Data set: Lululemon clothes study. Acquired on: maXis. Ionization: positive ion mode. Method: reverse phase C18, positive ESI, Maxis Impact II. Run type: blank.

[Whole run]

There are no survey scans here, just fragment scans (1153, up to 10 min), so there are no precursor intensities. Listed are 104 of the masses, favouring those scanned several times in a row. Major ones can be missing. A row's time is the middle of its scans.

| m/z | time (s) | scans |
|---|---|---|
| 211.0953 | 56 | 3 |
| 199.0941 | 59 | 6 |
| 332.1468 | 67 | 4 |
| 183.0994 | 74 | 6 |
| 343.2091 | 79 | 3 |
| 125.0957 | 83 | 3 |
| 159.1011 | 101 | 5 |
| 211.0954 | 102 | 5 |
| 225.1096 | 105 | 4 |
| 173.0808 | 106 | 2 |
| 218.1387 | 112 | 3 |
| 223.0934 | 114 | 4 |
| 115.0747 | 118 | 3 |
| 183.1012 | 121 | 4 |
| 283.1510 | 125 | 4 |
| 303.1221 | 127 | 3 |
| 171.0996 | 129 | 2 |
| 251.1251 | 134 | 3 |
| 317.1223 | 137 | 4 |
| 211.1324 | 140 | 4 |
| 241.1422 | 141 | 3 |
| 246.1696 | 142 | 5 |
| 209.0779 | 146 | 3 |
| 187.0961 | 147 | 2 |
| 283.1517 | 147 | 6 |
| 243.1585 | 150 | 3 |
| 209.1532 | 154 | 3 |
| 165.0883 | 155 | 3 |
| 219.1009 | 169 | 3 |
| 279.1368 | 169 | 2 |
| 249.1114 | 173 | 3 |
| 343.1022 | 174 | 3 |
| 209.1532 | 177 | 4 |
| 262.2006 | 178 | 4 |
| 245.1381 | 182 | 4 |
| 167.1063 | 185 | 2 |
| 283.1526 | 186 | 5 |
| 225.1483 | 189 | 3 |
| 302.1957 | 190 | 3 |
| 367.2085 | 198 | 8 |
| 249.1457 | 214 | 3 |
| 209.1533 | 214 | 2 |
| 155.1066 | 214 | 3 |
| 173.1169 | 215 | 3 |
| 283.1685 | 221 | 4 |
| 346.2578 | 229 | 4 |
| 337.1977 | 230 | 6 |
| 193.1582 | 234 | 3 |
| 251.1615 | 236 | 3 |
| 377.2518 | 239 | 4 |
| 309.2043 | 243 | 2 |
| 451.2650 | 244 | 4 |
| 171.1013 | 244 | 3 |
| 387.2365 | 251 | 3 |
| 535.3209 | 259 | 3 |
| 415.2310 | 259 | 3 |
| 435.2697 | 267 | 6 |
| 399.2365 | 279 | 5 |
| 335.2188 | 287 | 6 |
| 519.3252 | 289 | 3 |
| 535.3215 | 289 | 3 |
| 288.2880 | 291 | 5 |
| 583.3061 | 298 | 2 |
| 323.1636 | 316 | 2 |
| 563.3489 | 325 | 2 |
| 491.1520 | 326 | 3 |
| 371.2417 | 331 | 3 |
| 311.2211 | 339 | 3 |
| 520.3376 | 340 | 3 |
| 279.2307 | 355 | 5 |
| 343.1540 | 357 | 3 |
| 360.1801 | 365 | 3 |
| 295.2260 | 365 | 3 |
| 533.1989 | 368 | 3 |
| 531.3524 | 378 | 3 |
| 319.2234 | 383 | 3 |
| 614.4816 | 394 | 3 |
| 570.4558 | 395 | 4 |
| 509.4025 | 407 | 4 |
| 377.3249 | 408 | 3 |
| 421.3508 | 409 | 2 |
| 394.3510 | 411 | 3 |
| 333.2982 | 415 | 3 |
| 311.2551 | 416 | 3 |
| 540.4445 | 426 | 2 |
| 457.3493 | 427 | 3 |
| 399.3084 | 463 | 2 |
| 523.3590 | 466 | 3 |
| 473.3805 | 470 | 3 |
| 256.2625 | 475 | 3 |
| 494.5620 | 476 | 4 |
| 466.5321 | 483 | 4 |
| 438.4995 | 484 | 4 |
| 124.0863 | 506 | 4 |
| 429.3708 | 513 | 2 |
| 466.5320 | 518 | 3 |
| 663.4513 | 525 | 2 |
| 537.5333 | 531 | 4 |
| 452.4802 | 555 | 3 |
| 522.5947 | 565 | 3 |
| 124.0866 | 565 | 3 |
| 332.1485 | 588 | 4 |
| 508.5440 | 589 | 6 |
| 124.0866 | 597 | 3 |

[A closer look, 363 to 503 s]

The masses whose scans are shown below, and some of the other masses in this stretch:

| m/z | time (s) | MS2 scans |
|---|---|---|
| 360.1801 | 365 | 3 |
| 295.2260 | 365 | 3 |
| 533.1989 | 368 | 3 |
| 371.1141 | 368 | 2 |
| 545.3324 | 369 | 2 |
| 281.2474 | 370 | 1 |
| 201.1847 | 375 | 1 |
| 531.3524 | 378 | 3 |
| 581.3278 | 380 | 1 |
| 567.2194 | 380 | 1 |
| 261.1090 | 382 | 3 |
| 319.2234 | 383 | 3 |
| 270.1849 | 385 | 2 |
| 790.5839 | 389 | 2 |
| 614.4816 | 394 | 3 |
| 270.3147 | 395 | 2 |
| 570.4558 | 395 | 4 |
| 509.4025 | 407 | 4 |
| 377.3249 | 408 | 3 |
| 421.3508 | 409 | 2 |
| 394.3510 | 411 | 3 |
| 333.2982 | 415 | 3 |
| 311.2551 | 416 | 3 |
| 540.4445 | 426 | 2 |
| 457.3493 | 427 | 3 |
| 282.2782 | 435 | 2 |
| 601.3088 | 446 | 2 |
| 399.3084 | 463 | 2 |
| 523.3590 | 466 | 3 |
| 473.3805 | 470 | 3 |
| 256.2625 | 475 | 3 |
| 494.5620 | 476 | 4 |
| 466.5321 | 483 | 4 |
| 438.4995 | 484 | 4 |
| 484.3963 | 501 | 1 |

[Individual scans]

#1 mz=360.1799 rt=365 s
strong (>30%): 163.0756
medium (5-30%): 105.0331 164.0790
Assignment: [M+NH4]+ of C20H22O5; best candidate, uncertain: Di(propylene glycol) dibenzoate, CC(COCC(C)OC(=O)c1ccccc1)OC(=O)c1ccccc1.
Assigned peaks: 105.0331 = C7H5O+; 163.0756 = C10H11O2+ loss of C10H15NO3
Structure candidates for C20H22O5 [M+NH4]+, most likely first: Di(propylene glycol) dibenzoate, CC(COCC(C)OC(=O)c1ccccc1)OC(=O)c1ccccc1: 0.63; 2-(2-benzoyloxypropoxy)propyl benzoate, CC(COC(=O)c1ccccc1)OCC(C)OC(=O)c1ccccc1: 0.14; 2-(1-benzoyloxypropan-2-yloxy)propyl benzoate, CC(COC(=O)c1ccccc1)OC(C)COC(=O)c1ccccc1: 0.06; 3-(3-benzoyloxypropoxy)propyl benzoate, O=C(OCCCOCCCOC(=O)c1ccccc1)c1ccccc1: 0.04; other: 0.13

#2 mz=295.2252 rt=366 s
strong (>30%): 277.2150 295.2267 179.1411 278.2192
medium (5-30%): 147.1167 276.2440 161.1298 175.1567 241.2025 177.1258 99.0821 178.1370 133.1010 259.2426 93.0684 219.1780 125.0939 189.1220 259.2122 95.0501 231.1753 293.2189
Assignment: Tentatively the lipid FA 18:3;O (C18H30O3, [M+H]+).
Assigned peaks: 93.0684 = C7H9+; 95.0501 = C6H7O+; 99.0821 = C6H11O+ loss of C12H20O2; 133.1010 = C10H13+ loss of C8H18O3; 147.1167 = C11H15+ loss of C7H16O3; 177.1258 = C12H17O+ loss of C6H14O2; 179.1411 = C12H19O+ loss of C6H12O2; 231.1753 = C16H23O+; 277.2150 = C18H29O2+ loss of H2O; 295.2267 = C18H31O3+ (precursor)

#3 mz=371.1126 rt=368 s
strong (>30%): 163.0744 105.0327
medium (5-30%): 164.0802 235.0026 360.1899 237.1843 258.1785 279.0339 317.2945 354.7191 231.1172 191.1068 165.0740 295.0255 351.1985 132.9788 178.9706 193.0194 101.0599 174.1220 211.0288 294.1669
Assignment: Ion formula probably C20H19O7+. Some main peaks are unassigned, so the spectrum may be mixed.

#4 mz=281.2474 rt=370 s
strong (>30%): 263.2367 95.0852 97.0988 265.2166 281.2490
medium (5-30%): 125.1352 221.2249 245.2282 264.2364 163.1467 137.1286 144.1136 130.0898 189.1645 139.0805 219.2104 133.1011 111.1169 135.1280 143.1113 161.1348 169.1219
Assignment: Composition C18H33O2+; not identified further.
Assigned peaks: 95.0852 = C7H11+ loss of C11H22O2; 111.1169 = C8H15+ loss of C10H18O2; 133.1011 = C10H13+; 163.1467 = C12H19+ loss of C6H14O2; 169.1219 = C10H17O2+ loss of C8H16; 219.2104 = C16H27+ loss of C2H6O2; 221.2249 = C16H29+ loss of C2H4O2; 245.2282 = C18H29+ loss of 2 H2O; 263.2367 = C18H31O+ loss of H2O; 265.2166 = C17H29O2+ loss of CH4; 281.2490 = C18H33O2+ (precursor)

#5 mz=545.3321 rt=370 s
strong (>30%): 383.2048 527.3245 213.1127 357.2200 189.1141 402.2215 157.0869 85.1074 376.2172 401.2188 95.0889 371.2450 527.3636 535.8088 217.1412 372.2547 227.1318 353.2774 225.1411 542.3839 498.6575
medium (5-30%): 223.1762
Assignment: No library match. Formula candidates: C27H50N2O7P+, score 0.12. Losses from the precursor: H2O to 527.3245.

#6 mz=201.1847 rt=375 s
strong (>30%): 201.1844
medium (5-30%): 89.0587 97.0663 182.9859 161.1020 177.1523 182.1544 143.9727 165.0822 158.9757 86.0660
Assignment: Ion formula probably C12H25O2+.

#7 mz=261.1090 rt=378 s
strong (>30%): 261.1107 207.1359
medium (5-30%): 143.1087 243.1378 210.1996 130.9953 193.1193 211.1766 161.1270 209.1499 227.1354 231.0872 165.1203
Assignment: Ion formula probably C13H18NaO4+. This ion alone may not settle the call. Some main peaks are unassigned, so the spectrum may be mixed.

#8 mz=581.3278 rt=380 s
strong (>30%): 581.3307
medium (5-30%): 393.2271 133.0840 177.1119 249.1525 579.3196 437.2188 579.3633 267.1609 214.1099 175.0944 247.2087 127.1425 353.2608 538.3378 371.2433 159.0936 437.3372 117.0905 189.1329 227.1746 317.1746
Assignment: Ion formula probably C29H50NaO10+. This ion alone may not settle the call.

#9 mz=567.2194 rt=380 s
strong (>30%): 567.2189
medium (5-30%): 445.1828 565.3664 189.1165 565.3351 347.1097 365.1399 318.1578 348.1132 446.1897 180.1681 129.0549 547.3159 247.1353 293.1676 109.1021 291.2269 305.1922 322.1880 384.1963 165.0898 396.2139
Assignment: Ion formula probably C29H36NaO10+.

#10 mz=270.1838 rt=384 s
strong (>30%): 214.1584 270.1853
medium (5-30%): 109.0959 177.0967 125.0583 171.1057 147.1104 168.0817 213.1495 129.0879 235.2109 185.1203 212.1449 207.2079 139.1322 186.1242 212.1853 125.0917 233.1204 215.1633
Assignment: Composition C18H24NO+; not identified further. This scan alone may not settle the call.

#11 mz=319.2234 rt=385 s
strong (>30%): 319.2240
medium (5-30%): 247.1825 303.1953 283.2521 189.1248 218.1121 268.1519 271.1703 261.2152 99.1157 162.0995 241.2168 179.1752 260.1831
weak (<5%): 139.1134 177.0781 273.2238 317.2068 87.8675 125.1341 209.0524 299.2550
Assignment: Ion formula probably C20H31O3+. This scan alone may not settle the call.

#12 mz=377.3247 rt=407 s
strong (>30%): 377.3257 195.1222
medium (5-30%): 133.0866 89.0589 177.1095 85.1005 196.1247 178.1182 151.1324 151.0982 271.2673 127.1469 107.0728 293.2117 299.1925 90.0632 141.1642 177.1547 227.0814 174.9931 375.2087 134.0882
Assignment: Composition C21H45O5+; not identified further. May be an in-source fragment.
Assigned peaks: 85.1005 = C6H13+; 127.1469 = C9H19+; 141.1642 = C10H21+; 151.0982 = C6H15O4+; 195.1222 = C8H19O5+ loss of C13H26; 377.3257 = C21H45O5+ (precursor)

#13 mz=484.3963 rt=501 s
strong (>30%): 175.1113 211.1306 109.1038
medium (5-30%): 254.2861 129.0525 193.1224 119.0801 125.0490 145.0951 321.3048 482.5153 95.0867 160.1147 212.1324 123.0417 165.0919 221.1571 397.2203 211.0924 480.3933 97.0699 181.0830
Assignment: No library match. No formula scored well. Low-mass fragments fit 119.0801 C4H11N2O2+, 95.0867 C7H11+.

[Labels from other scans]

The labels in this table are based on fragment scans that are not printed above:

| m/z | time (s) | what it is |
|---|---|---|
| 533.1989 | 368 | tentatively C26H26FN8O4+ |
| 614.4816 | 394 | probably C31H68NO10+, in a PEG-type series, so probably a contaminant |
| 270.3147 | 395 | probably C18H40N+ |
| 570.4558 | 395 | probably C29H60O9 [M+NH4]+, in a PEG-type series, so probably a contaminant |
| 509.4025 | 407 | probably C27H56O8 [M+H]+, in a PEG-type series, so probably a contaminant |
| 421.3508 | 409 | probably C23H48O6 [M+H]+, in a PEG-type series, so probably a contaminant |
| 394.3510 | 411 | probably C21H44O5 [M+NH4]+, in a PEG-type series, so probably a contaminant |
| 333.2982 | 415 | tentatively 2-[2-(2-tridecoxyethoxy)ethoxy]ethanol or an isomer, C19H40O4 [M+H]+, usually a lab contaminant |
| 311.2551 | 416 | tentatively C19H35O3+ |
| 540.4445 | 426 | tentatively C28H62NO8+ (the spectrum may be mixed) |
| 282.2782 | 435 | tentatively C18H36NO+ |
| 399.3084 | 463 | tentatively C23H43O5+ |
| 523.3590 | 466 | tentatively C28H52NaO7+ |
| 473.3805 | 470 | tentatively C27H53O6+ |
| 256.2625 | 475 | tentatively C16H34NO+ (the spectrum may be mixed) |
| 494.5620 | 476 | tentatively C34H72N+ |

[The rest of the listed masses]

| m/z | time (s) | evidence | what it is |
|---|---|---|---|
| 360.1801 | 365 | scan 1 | tentatively Di(propylene glycol) dibenzoate, C20H22O5 [M+NH4]+, usually a lab contaminant |
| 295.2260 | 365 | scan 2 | tentatively FA 18:3;O, C18H30O3 [M+H]+ |
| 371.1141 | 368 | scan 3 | tentatively C20H19O7+ (the spectrum may be mixed) |
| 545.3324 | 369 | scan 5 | unknown |
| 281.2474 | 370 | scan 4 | C18H33O2+ |
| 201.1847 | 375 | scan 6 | tentatively C12H25O2+ |
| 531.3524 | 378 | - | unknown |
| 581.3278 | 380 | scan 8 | tentatively C29H50NaO10+ |
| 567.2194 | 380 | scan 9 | tentatively C29H36NaO10+ |
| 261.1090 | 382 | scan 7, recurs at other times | tentatively C13H18NaO4+ (the spectrum may be mixed) (perhaps background, or a peak's tail) |
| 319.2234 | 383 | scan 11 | tentatively C20H31O3+ |
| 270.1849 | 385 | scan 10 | probably C18H24NO+ |
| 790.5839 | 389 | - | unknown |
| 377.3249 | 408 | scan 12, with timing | probably [M+H]+ of the molecule that gives 394.3510 (C21H44O5), in a PEG-type series, so probably a contaminant |
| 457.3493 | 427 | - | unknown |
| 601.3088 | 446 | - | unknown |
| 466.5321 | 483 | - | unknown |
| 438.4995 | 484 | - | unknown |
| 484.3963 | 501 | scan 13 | unknown |

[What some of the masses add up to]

- At 411 s, 2 masses probably come from one molecule, C21H44O5, in a PEG-type series, so probably a contaminant: 394.3510 [M+NH4]+ and 377.3249 [M+H]+.